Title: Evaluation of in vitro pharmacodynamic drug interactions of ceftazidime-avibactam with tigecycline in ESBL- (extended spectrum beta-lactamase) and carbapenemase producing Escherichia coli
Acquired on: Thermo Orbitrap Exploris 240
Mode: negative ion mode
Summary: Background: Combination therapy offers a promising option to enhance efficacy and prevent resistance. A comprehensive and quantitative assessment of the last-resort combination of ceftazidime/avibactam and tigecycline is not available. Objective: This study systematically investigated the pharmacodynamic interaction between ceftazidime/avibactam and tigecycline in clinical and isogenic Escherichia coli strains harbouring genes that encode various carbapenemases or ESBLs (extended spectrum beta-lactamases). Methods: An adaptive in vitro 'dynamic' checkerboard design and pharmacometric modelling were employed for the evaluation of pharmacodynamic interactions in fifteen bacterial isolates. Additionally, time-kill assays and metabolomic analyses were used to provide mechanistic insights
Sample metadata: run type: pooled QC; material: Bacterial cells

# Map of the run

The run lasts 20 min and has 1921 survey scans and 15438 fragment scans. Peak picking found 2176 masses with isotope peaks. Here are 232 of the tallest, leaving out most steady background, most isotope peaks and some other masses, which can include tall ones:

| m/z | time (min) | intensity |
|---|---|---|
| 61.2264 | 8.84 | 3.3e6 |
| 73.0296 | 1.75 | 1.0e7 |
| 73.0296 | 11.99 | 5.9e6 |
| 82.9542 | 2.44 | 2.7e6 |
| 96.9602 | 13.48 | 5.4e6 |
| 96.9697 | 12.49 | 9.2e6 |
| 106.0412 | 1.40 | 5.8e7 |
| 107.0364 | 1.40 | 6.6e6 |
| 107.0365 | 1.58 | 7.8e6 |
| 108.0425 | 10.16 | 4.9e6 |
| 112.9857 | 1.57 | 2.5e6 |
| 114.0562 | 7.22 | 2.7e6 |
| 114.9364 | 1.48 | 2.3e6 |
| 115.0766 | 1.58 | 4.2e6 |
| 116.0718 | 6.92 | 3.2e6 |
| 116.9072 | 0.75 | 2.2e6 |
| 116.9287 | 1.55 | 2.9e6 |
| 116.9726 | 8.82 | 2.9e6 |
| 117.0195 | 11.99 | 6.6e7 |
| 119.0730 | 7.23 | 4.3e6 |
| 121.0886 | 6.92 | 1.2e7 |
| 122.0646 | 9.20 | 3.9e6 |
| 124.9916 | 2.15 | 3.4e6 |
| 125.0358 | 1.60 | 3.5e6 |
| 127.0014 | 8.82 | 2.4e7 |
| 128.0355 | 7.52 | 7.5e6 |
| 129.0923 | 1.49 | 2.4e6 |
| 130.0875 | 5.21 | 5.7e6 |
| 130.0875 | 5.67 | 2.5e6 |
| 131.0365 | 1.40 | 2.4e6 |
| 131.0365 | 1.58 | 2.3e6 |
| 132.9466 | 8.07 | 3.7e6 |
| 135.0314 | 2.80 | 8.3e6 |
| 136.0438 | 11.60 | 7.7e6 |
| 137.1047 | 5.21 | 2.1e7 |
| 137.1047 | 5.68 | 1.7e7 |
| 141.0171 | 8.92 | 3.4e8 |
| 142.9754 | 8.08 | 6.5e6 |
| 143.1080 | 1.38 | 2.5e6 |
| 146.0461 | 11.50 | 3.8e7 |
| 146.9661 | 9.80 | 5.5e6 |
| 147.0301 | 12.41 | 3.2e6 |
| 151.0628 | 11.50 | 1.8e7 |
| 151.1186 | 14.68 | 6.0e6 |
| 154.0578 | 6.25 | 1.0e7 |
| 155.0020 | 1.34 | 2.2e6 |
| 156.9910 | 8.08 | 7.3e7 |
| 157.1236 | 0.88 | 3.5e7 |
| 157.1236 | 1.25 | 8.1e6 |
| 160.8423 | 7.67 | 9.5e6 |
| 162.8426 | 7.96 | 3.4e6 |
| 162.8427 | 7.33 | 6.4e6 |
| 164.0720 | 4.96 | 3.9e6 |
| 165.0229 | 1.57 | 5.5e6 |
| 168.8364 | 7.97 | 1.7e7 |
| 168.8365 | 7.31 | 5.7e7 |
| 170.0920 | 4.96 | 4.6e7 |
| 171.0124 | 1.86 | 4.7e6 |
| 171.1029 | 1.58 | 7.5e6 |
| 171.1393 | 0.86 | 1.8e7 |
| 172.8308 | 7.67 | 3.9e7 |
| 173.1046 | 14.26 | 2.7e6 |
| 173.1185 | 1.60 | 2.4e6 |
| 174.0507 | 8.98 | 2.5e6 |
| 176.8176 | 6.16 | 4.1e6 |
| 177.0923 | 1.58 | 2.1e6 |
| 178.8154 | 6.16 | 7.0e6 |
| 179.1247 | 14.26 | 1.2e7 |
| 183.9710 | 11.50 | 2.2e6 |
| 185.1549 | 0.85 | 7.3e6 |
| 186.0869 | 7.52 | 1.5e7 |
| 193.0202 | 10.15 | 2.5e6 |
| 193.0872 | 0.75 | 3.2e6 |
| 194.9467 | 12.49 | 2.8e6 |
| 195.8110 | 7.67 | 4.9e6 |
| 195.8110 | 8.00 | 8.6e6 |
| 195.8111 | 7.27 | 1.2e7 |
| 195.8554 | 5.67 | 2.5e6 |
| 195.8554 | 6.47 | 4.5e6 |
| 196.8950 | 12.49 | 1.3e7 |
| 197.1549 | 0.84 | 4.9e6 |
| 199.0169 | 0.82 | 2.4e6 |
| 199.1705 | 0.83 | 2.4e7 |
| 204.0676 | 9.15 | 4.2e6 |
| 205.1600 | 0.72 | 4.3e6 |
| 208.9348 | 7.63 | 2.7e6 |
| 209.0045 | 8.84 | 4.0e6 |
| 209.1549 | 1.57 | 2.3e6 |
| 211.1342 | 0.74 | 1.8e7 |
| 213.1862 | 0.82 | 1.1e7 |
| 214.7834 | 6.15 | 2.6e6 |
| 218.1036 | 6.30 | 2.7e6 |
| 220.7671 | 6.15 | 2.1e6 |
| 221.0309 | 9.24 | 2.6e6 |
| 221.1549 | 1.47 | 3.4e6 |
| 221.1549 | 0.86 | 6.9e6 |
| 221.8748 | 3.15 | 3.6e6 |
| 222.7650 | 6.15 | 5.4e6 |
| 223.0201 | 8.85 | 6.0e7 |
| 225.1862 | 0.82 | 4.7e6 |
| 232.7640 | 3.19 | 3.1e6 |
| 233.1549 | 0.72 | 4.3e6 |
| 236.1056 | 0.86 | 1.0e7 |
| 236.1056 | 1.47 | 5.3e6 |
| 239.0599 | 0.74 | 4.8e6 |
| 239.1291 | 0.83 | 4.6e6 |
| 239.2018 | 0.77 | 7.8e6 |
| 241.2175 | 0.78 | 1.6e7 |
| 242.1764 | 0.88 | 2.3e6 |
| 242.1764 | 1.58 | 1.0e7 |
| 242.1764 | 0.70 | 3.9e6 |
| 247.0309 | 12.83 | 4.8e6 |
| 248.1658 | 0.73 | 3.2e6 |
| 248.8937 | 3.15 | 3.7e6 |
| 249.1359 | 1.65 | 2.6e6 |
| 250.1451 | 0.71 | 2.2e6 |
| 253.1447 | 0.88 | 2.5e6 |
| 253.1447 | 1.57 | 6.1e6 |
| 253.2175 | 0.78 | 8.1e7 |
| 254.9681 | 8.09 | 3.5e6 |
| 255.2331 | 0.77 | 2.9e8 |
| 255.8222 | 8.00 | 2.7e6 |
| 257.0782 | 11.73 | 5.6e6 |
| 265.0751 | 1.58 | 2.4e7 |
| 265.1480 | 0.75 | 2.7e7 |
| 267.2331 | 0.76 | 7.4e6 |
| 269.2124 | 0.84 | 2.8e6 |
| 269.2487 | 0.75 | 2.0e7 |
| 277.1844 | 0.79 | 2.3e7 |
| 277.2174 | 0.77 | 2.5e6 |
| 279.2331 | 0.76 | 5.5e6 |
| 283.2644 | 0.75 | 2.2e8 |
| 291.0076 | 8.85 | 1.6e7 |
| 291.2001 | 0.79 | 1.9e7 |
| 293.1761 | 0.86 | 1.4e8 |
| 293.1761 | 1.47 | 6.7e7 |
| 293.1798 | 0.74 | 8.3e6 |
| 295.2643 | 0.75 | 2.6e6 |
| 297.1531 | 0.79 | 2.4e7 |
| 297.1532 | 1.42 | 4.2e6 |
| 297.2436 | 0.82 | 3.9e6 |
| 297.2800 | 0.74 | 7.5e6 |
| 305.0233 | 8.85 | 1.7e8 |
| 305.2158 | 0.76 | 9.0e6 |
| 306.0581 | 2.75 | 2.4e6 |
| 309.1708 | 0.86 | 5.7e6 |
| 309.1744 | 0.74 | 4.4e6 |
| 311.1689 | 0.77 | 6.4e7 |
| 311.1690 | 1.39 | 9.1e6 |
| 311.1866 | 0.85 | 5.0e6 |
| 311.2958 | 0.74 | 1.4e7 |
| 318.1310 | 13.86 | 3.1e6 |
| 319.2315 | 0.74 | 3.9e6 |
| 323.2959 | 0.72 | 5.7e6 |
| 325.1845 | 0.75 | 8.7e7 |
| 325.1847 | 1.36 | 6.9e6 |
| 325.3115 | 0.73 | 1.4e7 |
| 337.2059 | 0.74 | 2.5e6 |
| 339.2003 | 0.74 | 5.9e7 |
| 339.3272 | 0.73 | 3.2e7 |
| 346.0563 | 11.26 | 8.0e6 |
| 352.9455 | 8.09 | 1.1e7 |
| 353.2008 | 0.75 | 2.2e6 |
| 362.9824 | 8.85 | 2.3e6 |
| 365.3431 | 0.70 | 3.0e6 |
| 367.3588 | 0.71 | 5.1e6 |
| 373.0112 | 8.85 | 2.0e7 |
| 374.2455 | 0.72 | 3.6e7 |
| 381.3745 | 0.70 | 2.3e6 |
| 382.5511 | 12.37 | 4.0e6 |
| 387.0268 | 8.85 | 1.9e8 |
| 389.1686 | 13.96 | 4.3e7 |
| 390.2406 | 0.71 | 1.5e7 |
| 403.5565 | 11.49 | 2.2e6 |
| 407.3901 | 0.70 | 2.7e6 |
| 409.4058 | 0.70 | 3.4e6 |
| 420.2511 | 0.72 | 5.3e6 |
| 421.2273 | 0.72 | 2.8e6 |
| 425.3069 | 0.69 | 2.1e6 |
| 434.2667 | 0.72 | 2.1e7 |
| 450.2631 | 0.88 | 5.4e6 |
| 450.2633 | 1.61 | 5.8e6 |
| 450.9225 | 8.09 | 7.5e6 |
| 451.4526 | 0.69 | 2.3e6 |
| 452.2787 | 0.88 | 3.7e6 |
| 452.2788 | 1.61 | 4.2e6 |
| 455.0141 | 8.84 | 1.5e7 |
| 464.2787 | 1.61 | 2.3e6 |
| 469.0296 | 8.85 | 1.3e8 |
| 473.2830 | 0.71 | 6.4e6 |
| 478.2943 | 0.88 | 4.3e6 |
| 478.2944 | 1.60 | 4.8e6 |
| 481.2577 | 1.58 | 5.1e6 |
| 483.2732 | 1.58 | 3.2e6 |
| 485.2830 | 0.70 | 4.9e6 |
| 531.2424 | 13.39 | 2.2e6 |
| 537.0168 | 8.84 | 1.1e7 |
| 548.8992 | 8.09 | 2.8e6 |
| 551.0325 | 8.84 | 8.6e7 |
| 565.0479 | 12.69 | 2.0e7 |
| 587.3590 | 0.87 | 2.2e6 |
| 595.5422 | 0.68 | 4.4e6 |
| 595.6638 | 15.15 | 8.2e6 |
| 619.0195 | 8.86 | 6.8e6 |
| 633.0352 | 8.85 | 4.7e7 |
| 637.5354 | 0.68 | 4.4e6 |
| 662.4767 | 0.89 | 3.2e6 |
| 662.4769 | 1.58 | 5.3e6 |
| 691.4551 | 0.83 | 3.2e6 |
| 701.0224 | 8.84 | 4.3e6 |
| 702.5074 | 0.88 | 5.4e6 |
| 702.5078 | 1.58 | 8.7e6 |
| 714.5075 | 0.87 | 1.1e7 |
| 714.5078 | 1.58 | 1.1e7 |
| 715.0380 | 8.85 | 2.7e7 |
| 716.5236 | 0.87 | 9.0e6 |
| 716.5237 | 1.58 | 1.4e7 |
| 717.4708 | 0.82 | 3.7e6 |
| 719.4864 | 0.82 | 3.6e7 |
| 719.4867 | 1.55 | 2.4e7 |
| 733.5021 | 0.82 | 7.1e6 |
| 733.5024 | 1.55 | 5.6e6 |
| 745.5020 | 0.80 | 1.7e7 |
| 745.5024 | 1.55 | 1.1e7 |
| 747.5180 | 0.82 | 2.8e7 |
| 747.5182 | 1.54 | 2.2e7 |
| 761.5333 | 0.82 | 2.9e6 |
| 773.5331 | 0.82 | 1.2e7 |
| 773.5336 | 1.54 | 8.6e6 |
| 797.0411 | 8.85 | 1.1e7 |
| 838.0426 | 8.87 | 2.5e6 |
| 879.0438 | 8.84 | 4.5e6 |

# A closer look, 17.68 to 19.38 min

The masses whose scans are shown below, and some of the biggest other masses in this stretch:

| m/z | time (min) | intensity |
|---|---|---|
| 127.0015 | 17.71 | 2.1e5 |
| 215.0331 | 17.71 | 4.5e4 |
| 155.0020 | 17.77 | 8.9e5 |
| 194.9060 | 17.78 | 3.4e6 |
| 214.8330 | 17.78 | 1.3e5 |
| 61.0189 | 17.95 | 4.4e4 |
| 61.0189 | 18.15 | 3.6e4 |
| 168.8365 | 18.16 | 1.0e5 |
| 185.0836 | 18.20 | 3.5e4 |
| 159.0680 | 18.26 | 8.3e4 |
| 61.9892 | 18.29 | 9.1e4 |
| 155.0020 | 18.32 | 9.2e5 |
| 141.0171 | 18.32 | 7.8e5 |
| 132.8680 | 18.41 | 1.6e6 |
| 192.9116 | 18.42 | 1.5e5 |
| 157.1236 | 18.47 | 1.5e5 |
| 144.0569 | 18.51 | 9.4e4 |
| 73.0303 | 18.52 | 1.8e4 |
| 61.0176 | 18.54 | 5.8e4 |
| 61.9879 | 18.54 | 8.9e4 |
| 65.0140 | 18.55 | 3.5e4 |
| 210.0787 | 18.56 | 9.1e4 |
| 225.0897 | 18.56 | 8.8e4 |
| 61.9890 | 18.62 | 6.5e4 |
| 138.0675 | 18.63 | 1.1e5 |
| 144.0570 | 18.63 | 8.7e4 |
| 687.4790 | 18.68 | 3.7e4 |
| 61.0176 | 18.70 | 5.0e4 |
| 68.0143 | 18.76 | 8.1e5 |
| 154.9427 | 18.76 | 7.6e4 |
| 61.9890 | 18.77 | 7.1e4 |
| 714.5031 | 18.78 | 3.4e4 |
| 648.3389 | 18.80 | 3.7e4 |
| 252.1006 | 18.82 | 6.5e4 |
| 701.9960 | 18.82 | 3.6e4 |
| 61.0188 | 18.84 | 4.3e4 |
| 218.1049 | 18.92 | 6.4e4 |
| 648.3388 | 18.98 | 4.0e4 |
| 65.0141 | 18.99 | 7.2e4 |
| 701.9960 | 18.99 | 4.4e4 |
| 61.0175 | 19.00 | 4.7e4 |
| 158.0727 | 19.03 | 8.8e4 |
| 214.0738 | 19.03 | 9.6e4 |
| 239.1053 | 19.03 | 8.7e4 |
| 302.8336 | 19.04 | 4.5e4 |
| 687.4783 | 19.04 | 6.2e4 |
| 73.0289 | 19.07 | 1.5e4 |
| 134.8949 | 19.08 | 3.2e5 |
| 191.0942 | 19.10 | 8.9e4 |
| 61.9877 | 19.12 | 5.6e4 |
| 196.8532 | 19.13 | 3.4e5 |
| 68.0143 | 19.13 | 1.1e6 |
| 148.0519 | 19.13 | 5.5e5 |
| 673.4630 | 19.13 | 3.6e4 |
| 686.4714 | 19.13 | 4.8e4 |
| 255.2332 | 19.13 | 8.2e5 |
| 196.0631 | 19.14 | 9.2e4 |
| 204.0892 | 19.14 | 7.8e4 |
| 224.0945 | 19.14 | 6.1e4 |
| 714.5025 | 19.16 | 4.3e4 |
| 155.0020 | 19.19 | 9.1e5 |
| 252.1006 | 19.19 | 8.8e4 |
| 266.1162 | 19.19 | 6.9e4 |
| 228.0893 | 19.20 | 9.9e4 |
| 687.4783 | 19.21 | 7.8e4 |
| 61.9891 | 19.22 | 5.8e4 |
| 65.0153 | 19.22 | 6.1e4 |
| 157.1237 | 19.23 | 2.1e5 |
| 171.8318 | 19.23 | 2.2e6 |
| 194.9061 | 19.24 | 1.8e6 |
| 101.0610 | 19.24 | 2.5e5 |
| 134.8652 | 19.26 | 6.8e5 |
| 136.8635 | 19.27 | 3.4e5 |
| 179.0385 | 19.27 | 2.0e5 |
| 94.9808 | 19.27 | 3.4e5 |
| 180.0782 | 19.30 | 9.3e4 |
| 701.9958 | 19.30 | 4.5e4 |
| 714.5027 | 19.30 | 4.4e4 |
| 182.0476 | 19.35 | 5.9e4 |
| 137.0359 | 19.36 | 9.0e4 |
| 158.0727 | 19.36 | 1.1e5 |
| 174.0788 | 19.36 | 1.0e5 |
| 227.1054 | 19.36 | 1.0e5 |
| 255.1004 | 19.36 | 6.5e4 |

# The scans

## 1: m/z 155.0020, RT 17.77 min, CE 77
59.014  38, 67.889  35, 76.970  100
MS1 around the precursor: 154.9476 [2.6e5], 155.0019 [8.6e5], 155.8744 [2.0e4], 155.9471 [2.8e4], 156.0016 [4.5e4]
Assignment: Ion formula probably C3H7O5S-.
Peaks: 59.014 = C2H3O2- (CH4O3S lost); 76.970 = CHO2S- (C2H6O3 lost)
Possible structures for C3H8O5S [M-H]- (probability): methyl 2,2-dihydroxyethanesulfonate, COS(=O)(=O)CC(O)O: 14%; not listed: 86%

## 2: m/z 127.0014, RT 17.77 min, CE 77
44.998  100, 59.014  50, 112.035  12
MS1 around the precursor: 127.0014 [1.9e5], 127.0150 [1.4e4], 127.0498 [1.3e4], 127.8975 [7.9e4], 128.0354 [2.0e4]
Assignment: Reads as salt cluster ion (C3H4O4Na-).

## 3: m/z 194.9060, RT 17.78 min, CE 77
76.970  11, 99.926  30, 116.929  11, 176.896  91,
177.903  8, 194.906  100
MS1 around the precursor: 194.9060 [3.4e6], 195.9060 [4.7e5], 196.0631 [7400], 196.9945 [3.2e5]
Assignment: Reads as inorganic or metal-containing ion.

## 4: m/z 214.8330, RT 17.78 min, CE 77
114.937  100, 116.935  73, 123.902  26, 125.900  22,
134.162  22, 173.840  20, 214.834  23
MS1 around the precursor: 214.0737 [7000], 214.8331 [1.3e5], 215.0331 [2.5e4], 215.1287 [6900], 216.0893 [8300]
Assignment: Reads as inorganic or metal-containing ion.

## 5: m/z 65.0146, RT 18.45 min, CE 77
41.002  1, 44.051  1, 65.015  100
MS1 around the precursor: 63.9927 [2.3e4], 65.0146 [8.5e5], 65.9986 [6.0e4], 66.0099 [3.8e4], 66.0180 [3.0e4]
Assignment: The ion is C3HN2-. This scan alone may not settle the call.

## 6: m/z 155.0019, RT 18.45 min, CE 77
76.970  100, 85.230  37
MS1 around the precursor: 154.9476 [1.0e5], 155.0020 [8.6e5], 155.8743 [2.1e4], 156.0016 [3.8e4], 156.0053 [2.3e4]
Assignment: The ion is C3H7O5S-. This scan alone may not settle the call.
Peaks: 76.970 = CHO2S- (C2H6O3 lost)
Possible structures for C3H8O5S [M-H]- (probability): methyl 2,2-dihydroxyethanesulfonate, COS(=O)(=O)CC(O)O: 12%; not listed: 88%

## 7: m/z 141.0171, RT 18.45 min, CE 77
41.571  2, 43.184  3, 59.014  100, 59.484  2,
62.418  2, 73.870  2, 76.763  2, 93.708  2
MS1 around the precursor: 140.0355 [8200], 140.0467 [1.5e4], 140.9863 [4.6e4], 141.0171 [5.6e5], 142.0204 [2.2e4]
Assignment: Ion formula probably C4H6NaO4-. This ion alone may not settle the call.
Peaks: 59.014 = C2H3O2- (C2H3NaO2 lost)

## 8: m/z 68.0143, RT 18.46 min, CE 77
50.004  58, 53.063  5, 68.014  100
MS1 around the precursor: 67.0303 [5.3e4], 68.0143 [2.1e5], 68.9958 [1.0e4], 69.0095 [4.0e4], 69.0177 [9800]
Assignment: Ion C3H2NO-, likely [M-H]- of C3H3NO; structure open. This scan alone may not settle the call.
Peaks: 50.004 = C3N- (H2O lost); 68.014 = C3H2NO- (precursor)

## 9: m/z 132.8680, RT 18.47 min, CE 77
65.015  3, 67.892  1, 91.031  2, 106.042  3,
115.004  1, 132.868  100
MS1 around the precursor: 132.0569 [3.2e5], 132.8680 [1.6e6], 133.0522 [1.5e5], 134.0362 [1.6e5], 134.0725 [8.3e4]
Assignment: No confident formula. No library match.

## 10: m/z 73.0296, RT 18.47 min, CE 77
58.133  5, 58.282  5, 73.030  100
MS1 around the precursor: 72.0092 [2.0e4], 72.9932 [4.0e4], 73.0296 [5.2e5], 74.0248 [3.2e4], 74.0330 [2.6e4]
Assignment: The ion is C3H5O2-. This scan alone may not settle the call.

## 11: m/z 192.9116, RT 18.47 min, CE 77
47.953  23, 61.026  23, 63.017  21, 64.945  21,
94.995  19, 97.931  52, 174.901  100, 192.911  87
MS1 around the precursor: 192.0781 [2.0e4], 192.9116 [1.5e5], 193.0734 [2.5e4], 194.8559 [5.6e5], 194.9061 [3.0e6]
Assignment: Reads as inorganic or metal-containing ion. This scan alone may not settle the call.

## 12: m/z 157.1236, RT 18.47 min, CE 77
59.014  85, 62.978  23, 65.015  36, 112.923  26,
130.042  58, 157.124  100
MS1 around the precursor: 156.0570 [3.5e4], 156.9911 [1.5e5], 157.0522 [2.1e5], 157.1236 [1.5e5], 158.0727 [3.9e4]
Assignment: Ion C9H17O2-, likely [M-H]- of C9H18O2; structure open. The spectrum may be mixed.

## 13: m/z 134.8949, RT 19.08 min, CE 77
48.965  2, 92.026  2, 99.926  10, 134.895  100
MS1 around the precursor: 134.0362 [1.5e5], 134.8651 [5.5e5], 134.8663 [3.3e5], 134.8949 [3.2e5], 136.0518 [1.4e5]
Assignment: Reads as inorganic or metal-containing ion. This scan alone may not settle the call. The spectrum may be mixed.

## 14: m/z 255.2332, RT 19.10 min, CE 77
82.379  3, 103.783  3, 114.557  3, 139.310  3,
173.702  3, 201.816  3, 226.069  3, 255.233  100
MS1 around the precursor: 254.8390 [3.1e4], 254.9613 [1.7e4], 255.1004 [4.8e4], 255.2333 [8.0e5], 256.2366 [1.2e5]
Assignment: The ion is C16H31O2-. This scan alone may not settle the call.

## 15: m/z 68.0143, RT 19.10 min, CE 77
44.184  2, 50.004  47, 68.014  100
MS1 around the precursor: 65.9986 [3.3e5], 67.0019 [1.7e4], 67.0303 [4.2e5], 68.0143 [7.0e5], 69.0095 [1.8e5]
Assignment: Ion C3H2NO-, likely [M-H]- of C3H3NO; structure open. This scan alone may not settle the call.
Peaks: 50.004 = C3N- (H2O lost); 68.014 = C3H2NO- (precursor)

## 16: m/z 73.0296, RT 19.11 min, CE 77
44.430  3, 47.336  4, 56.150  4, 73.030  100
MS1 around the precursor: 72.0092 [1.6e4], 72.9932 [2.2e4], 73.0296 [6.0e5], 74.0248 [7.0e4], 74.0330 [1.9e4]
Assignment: Ion formula probably C3H5O2-. This scan alone may not settle the call.

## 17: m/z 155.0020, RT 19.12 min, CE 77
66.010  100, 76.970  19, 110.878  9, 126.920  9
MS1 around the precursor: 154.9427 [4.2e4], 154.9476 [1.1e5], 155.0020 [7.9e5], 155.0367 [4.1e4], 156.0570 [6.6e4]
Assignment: Ion formula probably C3H7O5S-. This scan alone may not settle the call.

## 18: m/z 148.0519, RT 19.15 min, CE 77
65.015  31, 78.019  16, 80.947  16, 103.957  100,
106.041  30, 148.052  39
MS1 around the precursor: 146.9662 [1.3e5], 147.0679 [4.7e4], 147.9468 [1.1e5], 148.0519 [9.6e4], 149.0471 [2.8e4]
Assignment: Ion C7H6N3O-, likely [M-H]- of C7H7N3O; structure open. Some main peaks are unassigned, so the spectrum may be mixed. The spectrum may be mixed.

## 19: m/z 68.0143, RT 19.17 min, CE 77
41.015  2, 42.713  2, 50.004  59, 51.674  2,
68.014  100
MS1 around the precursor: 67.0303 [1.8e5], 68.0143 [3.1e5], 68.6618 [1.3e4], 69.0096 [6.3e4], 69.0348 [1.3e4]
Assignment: Ion C3H2NO-, likely [M-H]- of C3H3NO; structure open.
Peaks: 50.004 = C3N- (H2O lost); 68.014 = C3H2NO- (precursor)

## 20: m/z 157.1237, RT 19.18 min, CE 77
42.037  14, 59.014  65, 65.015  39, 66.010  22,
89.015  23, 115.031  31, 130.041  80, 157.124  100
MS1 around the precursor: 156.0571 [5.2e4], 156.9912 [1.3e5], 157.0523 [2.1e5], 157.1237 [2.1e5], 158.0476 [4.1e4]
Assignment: Ion C9H17O2-, likely [M-H]- of C9H18O2; structure open. The spectrum may be mixed.

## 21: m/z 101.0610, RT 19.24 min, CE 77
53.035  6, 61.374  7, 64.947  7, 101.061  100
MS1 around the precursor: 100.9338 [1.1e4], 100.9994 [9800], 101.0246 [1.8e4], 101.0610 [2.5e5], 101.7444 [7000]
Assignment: The ion is C5H9O2-. This scan alone may not settle the call.

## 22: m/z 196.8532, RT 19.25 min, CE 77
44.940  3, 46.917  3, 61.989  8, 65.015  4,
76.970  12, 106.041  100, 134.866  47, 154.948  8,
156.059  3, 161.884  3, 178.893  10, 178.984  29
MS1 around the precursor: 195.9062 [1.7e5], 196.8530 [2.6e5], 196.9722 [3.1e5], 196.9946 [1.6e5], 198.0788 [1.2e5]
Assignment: Reads as inorganic or metal-containing ion. The spectrum may be mixed.

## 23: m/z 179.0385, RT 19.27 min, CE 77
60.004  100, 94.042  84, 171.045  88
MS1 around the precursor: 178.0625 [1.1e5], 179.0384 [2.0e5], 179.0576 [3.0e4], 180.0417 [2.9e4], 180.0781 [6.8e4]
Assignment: Ion formula probably C6H11O4S-. This scan alone may not settle the call.
Peaks: 94.042 = C6H6O-•

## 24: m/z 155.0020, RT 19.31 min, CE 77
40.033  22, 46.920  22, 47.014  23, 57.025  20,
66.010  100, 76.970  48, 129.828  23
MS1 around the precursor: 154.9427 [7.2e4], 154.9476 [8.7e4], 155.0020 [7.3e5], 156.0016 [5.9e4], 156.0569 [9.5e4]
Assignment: Ion formula probably C3H7O5S-. This scan alone may not settle the call.

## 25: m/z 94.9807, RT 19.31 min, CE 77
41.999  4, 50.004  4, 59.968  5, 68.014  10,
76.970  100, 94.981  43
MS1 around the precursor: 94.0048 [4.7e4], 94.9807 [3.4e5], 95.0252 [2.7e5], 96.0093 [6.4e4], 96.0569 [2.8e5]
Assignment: The ion is CH3O3S-. This scan alone may not settle the call.
Peaks: 76.970 = CHO2S- (H2O lost); 94.981 = CH3O3S- (precursor)
Possible structures for CH4O3S [M-H]- (probability): C=S(=O)(O)O: 7%; Methanesulfonic acid, CS(=O)(=O)O: 6%; hydroxymethanesulfinic acid, O=S(O)CO: 3%; not listed: 84%

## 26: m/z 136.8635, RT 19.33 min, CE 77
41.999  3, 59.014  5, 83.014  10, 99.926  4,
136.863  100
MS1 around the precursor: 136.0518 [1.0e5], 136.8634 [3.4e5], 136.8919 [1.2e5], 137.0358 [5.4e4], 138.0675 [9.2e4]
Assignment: Reads as inorganic or metal-containing ion. This scan alone may not settle the call.

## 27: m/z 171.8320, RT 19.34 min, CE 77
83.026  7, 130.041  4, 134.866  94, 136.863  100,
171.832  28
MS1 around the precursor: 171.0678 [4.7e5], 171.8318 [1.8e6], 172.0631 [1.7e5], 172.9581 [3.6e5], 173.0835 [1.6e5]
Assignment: Reads as inorganic or metal-containing ion. This scan alone may not settle the call.

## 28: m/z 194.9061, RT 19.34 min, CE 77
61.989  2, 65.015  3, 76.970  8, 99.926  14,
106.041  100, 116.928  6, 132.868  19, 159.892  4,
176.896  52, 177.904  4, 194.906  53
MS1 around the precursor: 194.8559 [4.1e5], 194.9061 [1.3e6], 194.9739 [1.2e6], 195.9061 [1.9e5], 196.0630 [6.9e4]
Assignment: Reads as inorganic or metal-containing ion. The spectrum may be mixed.

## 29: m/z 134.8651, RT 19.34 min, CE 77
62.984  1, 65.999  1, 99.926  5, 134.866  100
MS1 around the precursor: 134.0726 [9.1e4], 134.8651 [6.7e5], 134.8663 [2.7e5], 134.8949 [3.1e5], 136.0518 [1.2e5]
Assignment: Reads as inorganic or metal-containing ion. This scan alone may not settle the call. The spectrum may be mixed.

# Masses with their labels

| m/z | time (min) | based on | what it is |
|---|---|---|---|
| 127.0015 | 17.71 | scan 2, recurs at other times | probably a salt cluster ion (perhaps background, or a peak's tail) |
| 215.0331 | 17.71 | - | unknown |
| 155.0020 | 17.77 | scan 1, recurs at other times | tentatively C3H7O5S- (perhaps background, or a peak's tail) |
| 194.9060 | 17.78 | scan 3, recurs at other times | probably an inorganic or metal-containing ion (perhaps background, or a peak's tail) |
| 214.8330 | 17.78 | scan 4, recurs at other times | probably an inorganic or metal-containing ion (perhaps background, or a peak's tail) |
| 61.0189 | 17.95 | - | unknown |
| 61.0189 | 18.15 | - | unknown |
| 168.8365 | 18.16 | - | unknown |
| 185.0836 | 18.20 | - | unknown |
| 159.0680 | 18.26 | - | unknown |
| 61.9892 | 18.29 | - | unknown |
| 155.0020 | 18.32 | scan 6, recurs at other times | probably C3H7O5S- (perhaps background, or a peak's tail) |
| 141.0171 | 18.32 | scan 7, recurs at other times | tentatively C4H6NaO4- (perhaps background, or a peak's tail) |
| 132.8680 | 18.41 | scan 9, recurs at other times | unknown (perhaps background, or a peak's tail) |
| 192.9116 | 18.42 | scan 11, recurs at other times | probably an inorganic or metal-containing ion (perhaps background, or a peak's tail) |
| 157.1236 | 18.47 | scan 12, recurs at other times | probably C9H18O2 [M-H]- (the spectrum may be mixed) (perhaps background, or a peak's tail) |
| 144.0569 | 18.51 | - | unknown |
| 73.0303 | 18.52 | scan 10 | probably C3H5O2- |
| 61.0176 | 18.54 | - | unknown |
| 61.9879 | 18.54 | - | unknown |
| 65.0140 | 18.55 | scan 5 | probably C3HN2- |
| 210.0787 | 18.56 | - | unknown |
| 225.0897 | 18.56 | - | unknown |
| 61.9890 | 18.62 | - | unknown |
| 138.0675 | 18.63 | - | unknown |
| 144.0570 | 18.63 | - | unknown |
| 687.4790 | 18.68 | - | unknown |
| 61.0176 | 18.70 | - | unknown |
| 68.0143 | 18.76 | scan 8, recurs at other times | probably C3H3NO [M-H]- (perhaps background, or a peak's tail) |
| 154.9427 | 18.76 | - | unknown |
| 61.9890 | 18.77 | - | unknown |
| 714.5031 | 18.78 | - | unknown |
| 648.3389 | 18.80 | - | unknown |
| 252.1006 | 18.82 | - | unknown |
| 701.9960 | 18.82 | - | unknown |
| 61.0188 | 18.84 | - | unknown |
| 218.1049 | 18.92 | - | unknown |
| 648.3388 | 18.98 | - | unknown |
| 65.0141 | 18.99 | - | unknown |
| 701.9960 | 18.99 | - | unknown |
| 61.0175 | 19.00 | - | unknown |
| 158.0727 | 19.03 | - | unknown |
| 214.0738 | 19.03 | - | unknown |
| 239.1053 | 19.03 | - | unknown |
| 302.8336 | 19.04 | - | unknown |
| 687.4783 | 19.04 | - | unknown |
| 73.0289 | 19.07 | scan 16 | tentatively C3H5O2- |
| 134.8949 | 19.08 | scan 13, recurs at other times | probably an inorganic or metal-containing ion (perhaps background, or a peak's tail) |
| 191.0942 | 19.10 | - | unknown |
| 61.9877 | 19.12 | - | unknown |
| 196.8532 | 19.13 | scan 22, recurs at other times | probably an inorganic or metal-containing ion (perhaps background, or a peak's tail) |
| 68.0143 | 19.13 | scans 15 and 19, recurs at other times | probably C3H3NO [M-H]- (perhaps background, or a peak's tail) |
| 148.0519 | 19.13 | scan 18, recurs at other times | probably C7H7N3O [M-H]- (the spectrum may be mixed) (perhaps background, or a peak's tail) |
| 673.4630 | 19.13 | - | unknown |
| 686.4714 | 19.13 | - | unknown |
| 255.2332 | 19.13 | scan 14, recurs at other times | probably C16H31O2- (perhaps background, or a peak's tail) |
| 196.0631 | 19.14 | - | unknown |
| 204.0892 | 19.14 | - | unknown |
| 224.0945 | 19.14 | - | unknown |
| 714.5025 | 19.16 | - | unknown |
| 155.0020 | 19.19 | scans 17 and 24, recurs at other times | tentatively C3H7O5S- (perhaps background, or a peak's tail) |
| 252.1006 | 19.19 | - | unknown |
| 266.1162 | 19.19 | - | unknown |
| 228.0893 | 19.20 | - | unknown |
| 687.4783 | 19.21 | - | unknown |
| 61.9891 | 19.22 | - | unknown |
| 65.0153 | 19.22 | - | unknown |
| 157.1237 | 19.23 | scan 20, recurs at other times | probably C9H18O2 [M-H]- (the spectrum may be mixed) (perhaps background, or a peak's tail) |
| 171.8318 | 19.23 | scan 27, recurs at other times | probably an inorganic or metal-containing ion (perhaps background, or a peak's tail) |
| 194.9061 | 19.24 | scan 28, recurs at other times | probably an inorganic or metal-containing ion (perhaps background, or a peak's tail) |
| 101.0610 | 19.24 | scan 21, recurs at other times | probably C5H9O2- (perhaps background, or a peak's tail) |
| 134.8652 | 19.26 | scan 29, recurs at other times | probably an inorganic or metal-containing ion (perhaps background, or a peak's tail) |
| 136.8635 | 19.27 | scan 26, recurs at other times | probably an inorganic or metal-containing ion (perhaps background, or a peak's tail) |
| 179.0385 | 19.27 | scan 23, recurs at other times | tentatively C6H11O4S- (perhaps background, or a peak's tail) |
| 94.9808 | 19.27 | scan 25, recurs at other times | probably CH3O3S- (perhaps background, or a peak's tail) |
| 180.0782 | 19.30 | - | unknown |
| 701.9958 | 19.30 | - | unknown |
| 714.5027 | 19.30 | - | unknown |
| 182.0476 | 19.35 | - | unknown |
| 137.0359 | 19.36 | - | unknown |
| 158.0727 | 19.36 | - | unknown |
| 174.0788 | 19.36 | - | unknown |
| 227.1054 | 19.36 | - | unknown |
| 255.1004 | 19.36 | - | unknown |